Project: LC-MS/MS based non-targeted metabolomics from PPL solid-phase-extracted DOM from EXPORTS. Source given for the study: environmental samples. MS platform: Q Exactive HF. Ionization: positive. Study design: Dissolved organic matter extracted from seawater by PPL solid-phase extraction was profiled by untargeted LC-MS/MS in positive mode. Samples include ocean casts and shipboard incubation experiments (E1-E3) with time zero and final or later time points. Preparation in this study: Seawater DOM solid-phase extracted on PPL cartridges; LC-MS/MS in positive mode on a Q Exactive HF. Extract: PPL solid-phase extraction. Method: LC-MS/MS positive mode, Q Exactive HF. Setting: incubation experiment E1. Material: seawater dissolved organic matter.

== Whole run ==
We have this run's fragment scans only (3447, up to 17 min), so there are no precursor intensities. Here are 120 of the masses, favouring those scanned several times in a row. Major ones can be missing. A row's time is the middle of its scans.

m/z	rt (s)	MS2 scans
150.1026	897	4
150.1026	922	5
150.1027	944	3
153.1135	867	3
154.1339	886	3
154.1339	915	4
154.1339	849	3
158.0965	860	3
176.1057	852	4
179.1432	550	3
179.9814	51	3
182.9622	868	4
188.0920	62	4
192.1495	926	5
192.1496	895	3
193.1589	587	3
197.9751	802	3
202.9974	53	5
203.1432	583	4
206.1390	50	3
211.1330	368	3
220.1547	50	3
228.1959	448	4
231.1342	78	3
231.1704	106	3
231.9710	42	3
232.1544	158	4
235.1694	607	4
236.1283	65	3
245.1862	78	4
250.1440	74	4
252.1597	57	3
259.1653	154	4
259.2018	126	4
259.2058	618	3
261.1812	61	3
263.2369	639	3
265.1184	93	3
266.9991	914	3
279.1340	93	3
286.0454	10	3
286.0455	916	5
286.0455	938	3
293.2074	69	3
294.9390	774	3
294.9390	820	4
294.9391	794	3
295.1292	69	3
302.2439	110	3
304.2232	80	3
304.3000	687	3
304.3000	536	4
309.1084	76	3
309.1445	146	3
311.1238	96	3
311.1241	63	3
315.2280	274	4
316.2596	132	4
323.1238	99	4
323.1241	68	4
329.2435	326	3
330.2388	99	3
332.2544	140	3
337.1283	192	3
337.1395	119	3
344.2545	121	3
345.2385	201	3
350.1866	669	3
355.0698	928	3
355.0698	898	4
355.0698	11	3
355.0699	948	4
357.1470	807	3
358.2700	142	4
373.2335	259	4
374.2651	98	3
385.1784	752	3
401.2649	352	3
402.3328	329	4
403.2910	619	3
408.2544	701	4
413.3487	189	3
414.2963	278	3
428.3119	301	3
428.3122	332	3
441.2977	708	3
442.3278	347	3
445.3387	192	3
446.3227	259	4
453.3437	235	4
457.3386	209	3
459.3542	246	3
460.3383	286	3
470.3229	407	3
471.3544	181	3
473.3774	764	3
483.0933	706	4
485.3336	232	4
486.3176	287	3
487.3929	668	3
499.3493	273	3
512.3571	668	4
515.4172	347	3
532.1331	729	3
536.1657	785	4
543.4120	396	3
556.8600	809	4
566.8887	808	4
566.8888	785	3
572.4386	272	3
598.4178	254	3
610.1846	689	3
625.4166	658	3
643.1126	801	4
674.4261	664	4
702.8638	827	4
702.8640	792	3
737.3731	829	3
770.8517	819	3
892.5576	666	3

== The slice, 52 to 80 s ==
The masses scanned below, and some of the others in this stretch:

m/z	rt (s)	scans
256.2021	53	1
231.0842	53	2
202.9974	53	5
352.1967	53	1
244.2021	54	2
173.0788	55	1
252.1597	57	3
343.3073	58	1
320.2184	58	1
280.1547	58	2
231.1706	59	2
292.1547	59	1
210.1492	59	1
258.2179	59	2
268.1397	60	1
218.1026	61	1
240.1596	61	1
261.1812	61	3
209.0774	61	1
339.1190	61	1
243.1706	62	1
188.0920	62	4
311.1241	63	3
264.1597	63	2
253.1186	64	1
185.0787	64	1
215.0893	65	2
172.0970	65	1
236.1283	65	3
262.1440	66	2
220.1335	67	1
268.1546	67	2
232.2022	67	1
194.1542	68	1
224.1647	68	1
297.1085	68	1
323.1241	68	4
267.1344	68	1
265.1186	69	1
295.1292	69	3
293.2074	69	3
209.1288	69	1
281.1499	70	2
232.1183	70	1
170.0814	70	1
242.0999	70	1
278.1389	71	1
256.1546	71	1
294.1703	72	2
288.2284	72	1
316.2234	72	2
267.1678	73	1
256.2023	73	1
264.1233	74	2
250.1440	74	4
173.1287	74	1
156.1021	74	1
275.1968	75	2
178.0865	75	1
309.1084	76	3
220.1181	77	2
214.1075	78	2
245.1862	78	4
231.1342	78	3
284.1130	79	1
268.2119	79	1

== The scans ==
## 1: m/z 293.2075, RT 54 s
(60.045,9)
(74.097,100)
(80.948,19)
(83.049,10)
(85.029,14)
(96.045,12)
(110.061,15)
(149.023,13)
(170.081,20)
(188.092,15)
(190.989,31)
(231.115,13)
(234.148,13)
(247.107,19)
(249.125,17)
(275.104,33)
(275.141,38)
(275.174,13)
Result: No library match. No formula scored well. By mass alone: 85.029 C4H5O2+, 83.049 C5H7O+, 74.097 C4H12N+.

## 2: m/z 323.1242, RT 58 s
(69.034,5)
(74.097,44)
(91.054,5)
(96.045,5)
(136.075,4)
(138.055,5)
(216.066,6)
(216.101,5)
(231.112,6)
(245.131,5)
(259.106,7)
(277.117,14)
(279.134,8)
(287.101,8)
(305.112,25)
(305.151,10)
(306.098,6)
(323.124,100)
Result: Ion formula probably C15H19N2O6+.
Peaks: 69.034 = C4H5O+; 74.097 = C4H12N+; 91.054 = C7H7+; 96.045 = C5H6NO+; 138.055 = C7H8NO2+ (C8H11NO4 lost); 216.066 = C12H10NO3+ (C3H9NO3 lost); 259.106 = C11H17NO6+•; 279.134 = C14H19N2O4+ (CO2 lost); 306.098 = C15H16NO6+ (NH3 lost); 323.124 = precursor

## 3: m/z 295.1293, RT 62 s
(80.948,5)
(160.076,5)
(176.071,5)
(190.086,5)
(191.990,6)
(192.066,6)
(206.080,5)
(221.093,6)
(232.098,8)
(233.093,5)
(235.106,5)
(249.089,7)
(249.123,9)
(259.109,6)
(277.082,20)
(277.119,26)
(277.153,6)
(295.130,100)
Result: C14H19N2O5+; most likely C14H18N2O5 as [M+H]+. No structure assigned.
Peaks: 160.076 = C10H10NO+ (C4H9NO4 lost); 176.071 = C10H10NO2+ (C4H9NO3 lost); 192.066 = C10H10NO3+ (C4H9NO2 lost); 221.093 = C11H13N2O3+ (C3H6O2 lost); 232.098 = C13H14NO3+ (CH5NO2 lost); 233.093 = C12H13N2O3+ (C2H6O2 lost); 249.123 = C13H17N2O3+ (CH2O2 lost); 259.109 = C14H15N2O3+ (2 H2O lost); 277.119 = C14H17N2O4+ (H2O lost); 295.130 = precursor

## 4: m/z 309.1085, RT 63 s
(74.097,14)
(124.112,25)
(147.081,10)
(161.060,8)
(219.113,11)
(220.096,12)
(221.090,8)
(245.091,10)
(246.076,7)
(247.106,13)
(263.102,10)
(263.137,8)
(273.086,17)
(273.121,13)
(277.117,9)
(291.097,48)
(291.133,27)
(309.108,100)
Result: Ion formula C14H17N2O6+; adduct and structure open. A better scan would help confirm this.

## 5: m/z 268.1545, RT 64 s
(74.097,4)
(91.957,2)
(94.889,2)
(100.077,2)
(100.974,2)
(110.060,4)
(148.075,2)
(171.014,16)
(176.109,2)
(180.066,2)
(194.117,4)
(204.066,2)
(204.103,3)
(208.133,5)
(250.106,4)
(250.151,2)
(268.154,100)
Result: Ion formula probably C14H22NO4+. A better scan would help confirm this.

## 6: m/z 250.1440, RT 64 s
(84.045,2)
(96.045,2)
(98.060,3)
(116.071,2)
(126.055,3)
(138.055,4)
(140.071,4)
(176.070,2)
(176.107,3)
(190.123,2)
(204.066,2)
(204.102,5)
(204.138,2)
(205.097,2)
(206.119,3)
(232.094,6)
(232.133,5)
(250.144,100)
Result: Ion formula C14H20NO3+; adduct and structure open.
Peaks: 84.045 = C4H6NO+ (C10H14O2 lost); 96.045 = C5H6NO+ (C9H14O2 lost); 98.060 = C5H8NO+ (C9H12O2 lost); 116.071 = C5H10NO2+ (C9H10O lost); 126.055 = C6H8NO2+ (C8H12O lost); 138.055 = C7H8NO2+ (C7H12O lost); 140.071 = C7H10NO2+ (C7H10O lost); 176.070 = C10H10NO2+ (C4H10O lost); 176.107 = C11H14NO+ (C3H6O2 lost); 190.123 = C12H16NO+ (C2H4O2 lost); 204.102 = C12H14NO2+ (C2H6O lost); 206.119 = C12H16NO2+ (C2H4O lost); 232.133 = C14H18NO2+ (H2O lost); 250.144 = precursor

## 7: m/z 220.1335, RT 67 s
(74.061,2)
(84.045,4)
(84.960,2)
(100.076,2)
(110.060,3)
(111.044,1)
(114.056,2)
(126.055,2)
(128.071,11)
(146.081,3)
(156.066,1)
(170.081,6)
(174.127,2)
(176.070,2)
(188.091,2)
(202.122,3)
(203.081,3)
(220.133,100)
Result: C13H18NO2+; most likely C13H17NO2 as [M+H]+. No structure assigned.
Peaks: 74.061 = C3H8NO+ (C10H10O lost); 84.045 = C4H6NO+ (C9H12O lost); 100.076 = C5H10NO+ (C8H8O lost); 110.060 = C6H8NO+ (C7H10O lost); 111.044 = C6H7O2+ (C7H11N lost); 114.056 = C5H8NO2+ (C8H10 lost); 126.055 = C6H8NO2+ (C7H10 lost); 128.071 = C6H10NO2+ (C7H8 lost); 176.070 = C10H10NO2+ (C3H8 lost); 202.122 = C13H16NO+ (H2O lost); 220.133 = precursor

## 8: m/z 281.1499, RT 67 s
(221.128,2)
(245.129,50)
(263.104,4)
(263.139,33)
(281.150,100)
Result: Ion formula C14H21N2O4+; adduct and structure open.
Peaks: 245.129 = C14H17N2O2+ (2 H2O lost); 281.150 = precursor
Ranked candidates for C14H20N2O4 [M+H]+: NCCCC(NC(Cc1ccccc1)C(=O)O)C(=O)O (0.16); 2,5-bis(propylamino)terephthalic acid, CCCNc1cc(C(=O)O)c(NCCC)cc1C(=O)O (0.09); something else (0.75)

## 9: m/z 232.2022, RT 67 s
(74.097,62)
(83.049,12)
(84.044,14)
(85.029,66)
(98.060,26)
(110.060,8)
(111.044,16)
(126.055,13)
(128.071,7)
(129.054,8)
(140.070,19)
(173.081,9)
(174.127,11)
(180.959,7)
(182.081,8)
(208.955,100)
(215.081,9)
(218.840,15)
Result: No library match. No formula scored well. By mass alone: 74.097 C4H12N+.

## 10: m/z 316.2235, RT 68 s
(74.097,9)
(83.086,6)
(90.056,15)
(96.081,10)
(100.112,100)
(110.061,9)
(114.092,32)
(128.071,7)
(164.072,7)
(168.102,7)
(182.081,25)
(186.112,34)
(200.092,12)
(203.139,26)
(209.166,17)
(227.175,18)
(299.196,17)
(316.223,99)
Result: C15H30N3O4+; most likely C15H29N3O4 as [M+H]+. No structure assigned. Class: Carboxylic acids and derivatives.
Peaks: 74.097 = C4H12N+; 83.086 = C6H11+; 90.056 = C3H8NO2+; 96.081 = C6H10N+; 100.112 = C6H14N+; 110.061 = C6H8NO+; 114.092 = C6H12NO+; 128.071 = C6H10NO2+ (C9H20N2O2 lost); 164.072 = C9H10NO2+; 168.102 = C9H14NO2+ (C6H16N2O2 lost); 186.112 = C9H16NO3+ (C6H14N2O lost); 200.092 = C9H14NO4+ (C6H16N2 lost); 203.139 = C9H19N2O3+ (C6H11NO lost); 209.166 = C12H21N2O+ (C3H9NO3 lost); 316.223 = precursor

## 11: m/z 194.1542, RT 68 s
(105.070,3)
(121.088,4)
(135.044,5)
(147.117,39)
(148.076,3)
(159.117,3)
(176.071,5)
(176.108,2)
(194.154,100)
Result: Ion formula C12H20NO+; adduct and structure open.
Peaks: 105.070 = C8H9+ (C4H11NO lost); 121.088 = C8H11N+•; 147.117 = C11H15+ (CH5NO lost); 159.117 = C12H15+ (H2O + NH3 lost); 194.154 = precursor

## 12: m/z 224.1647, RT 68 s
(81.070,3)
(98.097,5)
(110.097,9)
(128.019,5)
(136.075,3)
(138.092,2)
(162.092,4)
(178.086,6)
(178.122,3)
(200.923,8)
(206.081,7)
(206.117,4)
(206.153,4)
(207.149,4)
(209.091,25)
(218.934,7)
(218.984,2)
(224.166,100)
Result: Ion formula probably C13H22NO2+. A better scan would help confirm this.

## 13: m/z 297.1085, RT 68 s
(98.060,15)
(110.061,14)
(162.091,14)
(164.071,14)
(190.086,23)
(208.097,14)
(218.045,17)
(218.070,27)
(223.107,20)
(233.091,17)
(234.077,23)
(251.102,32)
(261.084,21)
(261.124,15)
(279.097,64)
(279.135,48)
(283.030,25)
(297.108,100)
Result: C13H17N2O6+; most likely C13H16N2O6 as [M+H]+. No structure assigned.
Peaks: 98.060 = C5H8NO+ (C8H9NO5 lost); 110.061 = C6H8NO+ (C7H9NO5 lost); 162.091 = C10H12NO+ (C3H5NO5 lost); 164.071 = C9H10NO2+ (C4H7NO4 lost); 190.086 = C11H12NO2+ (C2H5NO4 lost); 208.097 = C11H14NO3+ (C2H3NO3 lost); 218.045 = C11H8NO4+; 218.070 = C11H10N2O3+•; 234.077 = C12H12NO4+ (CH5NO2 lost); 279.097 = C13H15N2O5+ (H2O lost); 297.108 = precursor
Ranked candidates for C13H16N2O6 [M+H]+: Cc1ncc(CO)c(C=NC(CCC(=O)O)C(=O)O)c1O (0.14); something else (0.86)

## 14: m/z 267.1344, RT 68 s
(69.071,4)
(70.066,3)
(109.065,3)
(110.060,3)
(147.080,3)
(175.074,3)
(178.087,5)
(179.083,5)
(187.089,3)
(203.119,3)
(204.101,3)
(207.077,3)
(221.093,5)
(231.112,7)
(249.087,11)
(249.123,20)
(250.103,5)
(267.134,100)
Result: Ion formula probably C13H19N2O4+.

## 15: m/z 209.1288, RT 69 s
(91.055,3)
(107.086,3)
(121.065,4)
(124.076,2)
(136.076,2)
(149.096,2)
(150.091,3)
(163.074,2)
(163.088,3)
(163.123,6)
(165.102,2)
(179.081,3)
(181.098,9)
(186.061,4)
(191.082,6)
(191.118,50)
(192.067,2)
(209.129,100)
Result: Ion formula C11H17N2O2+; adduct and structure open.
Peaks: 91.055 = C7H7+ (C4H10N2O2 lost); 107.086 = C8H11+ (C3H6N2O2 lost); 121.065 = C8H9O+ (C3H8N2O lost); 124.076 = C7H10NO+ (C4H7NO lost); 136.076 = C8H10NO+ (C3H7NO lost); 149.096 = C10H13O+ (CH4N2O lost); 150.091 = C9H12NO+ (C2H5NO lost); 163.088 = C9H11N2O+ (C2H6O lost); 163.123 = C10H15N2+ (CH2O2 lost); 165.102 = C9H13N2O+ (C2H4O lost); 179.081 = C9H11N2O2+ (C2H6 lost); 181.098 = C9H13N2O2+ (C2H4 lost); 191.118 = C11H15N2O+ (H2O lost); 209.129 = precursor

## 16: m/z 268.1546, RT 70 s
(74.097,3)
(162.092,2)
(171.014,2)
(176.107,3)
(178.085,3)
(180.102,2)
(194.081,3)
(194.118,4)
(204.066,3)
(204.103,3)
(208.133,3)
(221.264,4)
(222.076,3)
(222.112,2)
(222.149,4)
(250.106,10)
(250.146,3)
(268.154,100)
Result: C14H22NO4+; most likely C14H21NO4 as [M+H]+. No structure assigned.

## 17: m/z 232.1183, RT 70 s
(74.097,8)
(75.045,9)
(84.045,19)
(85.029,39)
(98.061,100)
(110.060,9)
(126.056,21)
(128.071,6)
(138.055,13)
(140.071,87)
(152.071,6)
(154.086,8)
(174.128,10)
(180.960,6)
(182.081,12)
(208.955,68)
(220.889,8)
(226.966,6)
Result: Ion formula probably C10H18NO5+.
Peaks: 74.097 = C4H12N+ (C6H6O5 lost); 75.045 = C3H7O2+ (C7H11NO3 lost); 84.045 = C4H6NO+ (C6H12O4 lost); 85.029 = C4H5O2+ (C6H13NO3 lost); 98.061 = C5H8NO+ (C5H10O4 lost); 110.060 = C6H8NO+ (C4H10O4 lost); 126.056 = C6H8NO2+ (C4H10O3 lost); 128.071 = C6H10NO2+ (C4H8O3 lost); 138.055 = C7H8NO2+; 140.071 = C7H10NO2+ (C3H8O3 lost); 152.071 = C8H10NO2+; 154.086 = C8H12NO2+ (C2H6O3 lost); 182.081 = C9H12NO3+

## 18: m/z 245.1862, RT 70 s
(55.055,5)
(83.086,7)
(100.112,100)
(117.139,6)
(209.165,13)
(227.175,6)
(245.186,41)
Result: C12H25N2O3+; most likely C12H24N2O3 as [M+H]+. No structure assigned.
Peaks: 55.055 = C4H7+ (C8H18N2O3 lost); 83.086 = C6H11+ (C6H14N2O3 lost); 100.112 = C6H14N+ (C6H11NO3 lost); 117.139 = C6H17N2+ (C6H8O3 lost); 209.165 = C12H21N2O+ (2 H2O lost); 227.175 = C12H23N2O2+ (H2O lost); 245.186 = precursor
Ranked candidates for C12H24N2O3 [M+H]+: 6-(6-aminohexylamino)-6-oxohexanoic acid, NCCCCCCNC(=O)CCCCC(=O)O (in silico) (0.22); something else (0.78)

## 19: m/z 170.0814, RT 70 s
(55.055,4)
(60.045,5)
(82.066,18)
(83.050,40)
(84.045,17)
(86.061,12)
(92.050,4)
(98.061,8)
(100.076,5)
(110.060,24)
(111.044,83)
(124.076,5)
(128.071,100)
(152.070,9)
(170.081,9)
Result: Ion formula C8H12NO3+; adduct and structure open. May be an in-source fragment.
Peaks: 55.055 = C4H7+ (C4H5NO3 lost); 60.045 = C2H6NO+ (C6H6O2 lost); 82.066 = C5H8N+ (C3H4O3 lost); 83.050 = C5H7O+ (C3H5NO2 lost); 84.045 = C4H6NO+ (C4H6O2 lost); 86.061 = C4H8NO+ (C4H4O2 lost); 92.050 = C6H6N+ (C2H6O3 lost); 98.061 = C5H8NO+ (C3H4O2 lost); 100.076 = C5H10NO+ (C3H2O2 lost); 110.060 = C6H8NO+ (C2H4O2 lost); 111.044 = C6H7O2+ (C2H5NO lost); 124.076 = C7H10NO+ (CH2O2 lost); 128.071 = C6H10NO2+ (C2H2O lost); 152.070 = C8H10NO2+ (H2O lost); 170.081 = precursor

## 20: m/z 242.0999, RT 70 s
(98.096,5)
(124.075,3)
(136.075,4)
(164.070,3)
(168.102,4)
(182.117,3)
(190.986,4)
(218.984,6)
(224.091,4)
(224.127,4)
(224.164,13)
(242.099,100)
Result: Ion formula C9H17NNaO5+; adduct and structure open. Another ion of the same compound would help confirm this.

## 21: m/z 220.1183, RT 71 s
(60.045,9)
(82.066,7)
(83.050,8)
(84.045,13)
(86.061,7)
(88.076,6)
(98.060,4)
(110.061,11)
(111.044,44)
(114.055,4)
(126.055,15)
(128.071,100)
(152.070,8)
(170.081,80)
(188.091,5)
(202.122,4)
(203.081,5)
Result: C9H18NO5+; most likely C9H17NO5 as [M+H]+. No structure assigned. Class: Organooxygen compounds.
Peaks: 60.045 = C2H6NO+ (C7H12O4 lost); 82.066 = C5H8N+ (C4H10O5 lost); 83.050 = C5H7O+ (C4H11NO4 lost); 84.045 = C4H6NO+ (C5H12O4 lost); 86.061 = C4H8NO+ (C5H10O4 lost); 88.076 = C4H10NO+ (C5H8O4 lost); 98.060 = C5H8NO+ (C4H10O4 lost); 110.061 = C6H8NO+; 111.044 = C6H7O2+; 114.055 = C5H8NO2+ (C4H10O3 lost); 126.055 = C6H8NO2+; 128.071 = C6H10NO2+ (C3H8O3 lost); 152.070 = C8H10NO2+; 170.081 = C8H12NO3+; 188.091 = C8H14NO4+ (CH4O lost)

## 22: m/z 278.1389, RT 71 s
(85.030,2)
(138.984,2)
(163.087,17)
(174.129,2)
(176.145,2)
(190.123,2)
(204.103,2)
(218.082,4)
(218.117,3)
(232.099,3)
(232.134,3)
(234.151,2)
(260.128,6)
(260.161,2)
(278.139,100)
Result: Ion formula probably C15H20NO4+.

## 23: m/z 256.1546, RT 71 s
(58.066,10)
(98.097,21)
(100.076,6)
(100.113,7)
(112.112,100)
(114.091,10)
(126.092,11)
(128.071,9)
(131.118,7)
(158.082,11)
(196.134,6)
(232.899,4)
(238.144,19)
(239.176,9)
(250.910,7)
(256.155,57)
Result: Ion formula probably C13H22NO4+.
Peaks: 58.066 = C3H8N+ (C10H14O4 lost); 98.097 = C6H12N+ (C7H10O4 lost); 100.076 = C5H10NO+ (C8H12O3 lost); 100.113 = C6H14N+ (C7H8O4 lost); 112.112 = C7H14N+ (C6H8O4 lost); 114.091 = C6H12NO+ (C7H10O3 lost); 126.092 = C7H12NO+ (C6H10O3 lost); 128.071 = C6H10NO2+ (C7H12O2 lost); 158.082 = C7H12NO3+ (C6H10O lost); 196.134 = C11H18NO2+ (C2H4O2 lost); 238.144 = C13H20NO3+ (H2O lost); 256.155 = precursor

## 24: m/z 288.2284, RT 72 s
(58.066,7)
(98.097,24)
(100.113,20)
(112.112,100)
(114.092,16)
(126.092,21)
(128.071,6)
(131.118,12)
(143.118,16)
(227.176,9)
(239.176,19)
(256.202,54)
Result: Ion formula probably C14H30N3O3+.
Peaks: 58.066 = C3H8N+; 98.097 = C6H12N+ (C8H18N2O3 lost); 100.113 = C6H14N+ (C8H16N2O3 lost); 112.112 = C7H14N+ (C7H16N2O3 lost); 114.092 = C6H12NO+ (C8H18N2O2 lost); 126.092 = C7H12NO+ (C7H18N2O2 lost); 128.071 = C6H10NO2+ (C8H20N2O lost); 131.118 = C6H15N2O+ (C8H15NO2 lost); 143.118 = C7H15N2O+ (C7H15NO2 lost); 227.176 = C12H23N2O2+ (C2H7NO lost); 239.176 = C13H23N2O2+; 256.202 = C13H26N3O2+ (CH4O lost)

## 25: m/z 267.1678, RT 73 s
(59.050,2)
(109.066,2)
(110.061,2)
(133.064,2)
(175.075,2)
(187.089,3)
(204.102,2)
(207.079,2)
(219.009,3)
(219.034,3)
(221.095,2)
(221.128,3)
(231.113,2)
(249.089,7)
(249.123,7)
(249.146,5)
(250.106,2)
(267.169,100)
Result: Ion formula C12H24N2NaO3+; adduct and structure open. Another ion of the same compound would help confirm this.

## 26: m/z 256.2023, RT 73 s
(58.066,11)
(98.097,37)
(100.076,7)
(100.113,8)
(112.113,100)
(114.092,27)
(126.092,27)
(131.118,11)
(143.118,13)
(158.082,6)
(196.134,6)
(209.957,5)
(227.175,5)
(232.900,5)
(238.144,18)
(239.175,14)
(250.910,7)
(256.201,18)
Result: Ion formula probably C13H26N3O2+.
Peaks: 58.066 = C3H8N+ (C10H18N2O2 lost); 98.097 = C6H12N+ (C7H14N2O2 lost); 100.076 = C5H10NO+ (C8H16N2O lost); 100.113 = C6H14N+ (C7H12N2O2 lost); 112.113 = C7H14N+ (C6H12N2O2 lost); 114.092 = C6H12NO+ (C7H14N2O lost); 126.092 = C7H12NO+ (C6H14N2O lost); 131.118 = C6H15N2O+ (C7H11NO lost); 143.118 = C7H15N2O+ (C6H11NO lost); 196.134 = C11H18NO2+ (C2H8N2 lost); 227.175 = C12H23N2O2+ (CH3N lost); 256.201 = precursor

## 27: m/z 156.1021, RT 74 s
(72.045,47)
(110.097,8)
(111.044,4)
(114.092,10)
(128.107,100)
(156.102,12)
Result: Ion formula C8H14NO2+; adduct and structure open.
Peaks: 72.045 = C3H6NO+ (C5H8O lost); 110.097 = C7H12N+ (CH2O2 lost); 111.044 = C6H7O2+ (C2H7N lost); 114.092 = C6H12NO+ (C2H2O lost); 128.107 = C7H14NO+ (CO lost); 156.102 = precursor

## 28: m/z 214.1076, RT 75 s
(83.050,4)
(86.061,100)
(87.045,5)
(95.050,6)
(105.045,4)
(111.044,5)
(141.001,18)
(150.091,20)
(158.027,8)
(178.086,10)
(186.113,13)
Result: Ion formula C10H16NO4+; adduct and structure open. Class: Carboxylic acids and derivatives.
Peaks: 83.050 = C5H7O+ (C5H9NO3 lost); 86.061 = C4H8NO+ (C6H8O3 lost); 87.045 = C4H7O2+ (C6H9NO2 lost); 95.050 = C6H7O+ (C4H9NO3 lost); 111.044 = C6H7O2+ (C4H9NO2 lost); 150.091 = C9H12NO+ (CH2O2 + H2O lost); 178.086 = C10H12NO2+ (2 H2O lost); 186.113 = C9H16NO3+ (CO lost)

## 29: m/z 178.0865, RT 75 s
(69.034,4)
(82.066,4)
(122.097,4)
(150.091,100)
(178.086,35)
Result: Ion formula C10H12NO2+; adduct and structure open. May be an in-source fragment.
Peaks: 69.034 = C4H5O+ (C6H7NO lost); 82.066 = C5H8N+ (C5H4O2 lost); 122.097 = C8H12N+ (C2O2 lost); 150.091 = C9H12NO+ (CO lost); 178.086 = precursor

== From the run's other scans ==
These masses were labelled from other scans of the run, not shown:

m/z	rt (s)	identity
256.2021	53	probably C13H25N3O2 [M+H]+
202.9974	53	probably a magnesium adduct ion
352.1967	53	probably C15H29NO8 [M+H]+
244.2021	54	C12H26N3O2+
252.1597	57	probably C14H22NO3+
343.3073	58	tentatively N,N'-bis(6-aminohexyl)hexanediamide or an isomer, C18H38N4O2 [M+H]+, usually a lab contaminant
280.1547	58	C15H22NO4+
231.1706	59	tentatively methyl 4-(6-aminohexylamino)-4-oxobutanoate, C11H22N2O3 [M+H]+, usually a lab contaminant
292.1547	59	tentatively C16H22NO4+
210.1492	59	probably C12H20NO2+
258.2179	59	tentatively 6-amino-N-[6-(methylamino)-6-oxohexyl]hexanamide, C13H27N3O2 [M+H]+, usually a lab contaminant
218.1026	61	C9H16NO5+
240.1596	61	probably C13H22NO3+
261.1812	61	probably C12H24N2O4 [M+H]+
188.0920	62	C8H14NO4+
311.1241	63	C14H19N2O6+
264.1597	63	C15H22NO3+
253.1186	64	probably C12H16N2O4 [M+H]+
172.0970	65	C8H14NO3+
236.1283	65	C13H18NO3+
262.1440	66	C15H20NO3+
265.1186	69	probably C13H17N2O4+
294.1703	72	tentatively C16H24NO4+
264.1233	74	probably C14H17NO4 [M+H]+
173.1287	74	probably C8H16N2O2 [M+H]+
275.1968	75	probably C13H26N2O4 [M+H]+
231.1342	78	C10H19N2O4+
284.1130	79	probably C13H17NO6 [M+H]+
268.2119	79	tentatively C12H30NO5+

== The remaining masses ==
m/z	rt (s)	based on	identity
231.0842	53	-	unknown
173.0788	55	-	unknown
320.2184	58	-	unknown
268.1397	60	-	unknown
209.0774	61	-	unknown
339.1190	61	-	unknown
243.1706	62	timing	probably [M+H-H2O]+ of the molecule that gives 261.1812 (C12H24N2O4)
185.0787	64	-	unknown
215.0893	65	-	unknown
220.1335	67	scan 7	probably C13H17NO2 [M+H]+
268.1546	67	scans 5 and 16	probably C14H21NO4 [M+H]+
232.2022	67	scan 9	unknown
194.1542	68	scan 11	C12H20NO+
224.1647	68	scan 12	tentatively C13H22NO2+
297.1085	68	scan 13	probably C13H16N2O6 [M+H]+
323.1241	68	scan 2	tentatively C15H19N2O6+
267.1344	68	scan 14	tentatively C13H19N2O4+
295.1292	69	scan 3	probably C14H18N2O5 [M+H]+
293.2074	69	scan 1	unknown
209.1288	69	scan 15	C11H17N2O2+
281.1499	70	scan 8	C14H21N2O4+
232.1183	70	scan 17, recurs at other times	tentatively C10H18NO5+ (perhaps background, or a peak's tail)
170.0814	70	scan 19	C8H12NO3+
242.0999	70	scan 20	probably C9H17NNaO5+
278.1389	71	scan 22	tentatively C15H20NO4+
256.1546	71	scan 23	tentatively C13H22NO4+
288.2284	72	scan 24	tentatively C14H30N3O3+
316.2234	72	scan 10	probably C15H29N3O4 [M+H]+
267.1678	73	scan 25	probably C12H24N2NaO3+
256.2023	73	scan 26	tentatively C13H26N3O2+
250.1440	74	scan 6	C14H20NO3+
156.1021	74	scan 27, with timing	probably [M+H-NH3]+ of the molecule that gives 173.1287 (C8H16N2O2)
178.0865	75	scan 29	C10H12NO2+
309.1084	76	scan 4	probably C14H17N2O6+
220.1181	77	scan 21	probably C9H17NO5 [M+H]+
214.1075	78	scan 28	C10H16NO4+
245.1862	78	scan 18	probably C12H24N2O3 [M+H]+

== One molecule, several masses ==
- At 61 s, 2 masses probably come from one molecule, C12H24N2O4: 261.1812 [M+H]+ and 243.1706 [M+H-H2O]+.
- At 74 s, 2 masses probably come from one molecule, C8H16N2O2: 173.1287 [M+H]+ and 156.1021 [M+H-NH3]+.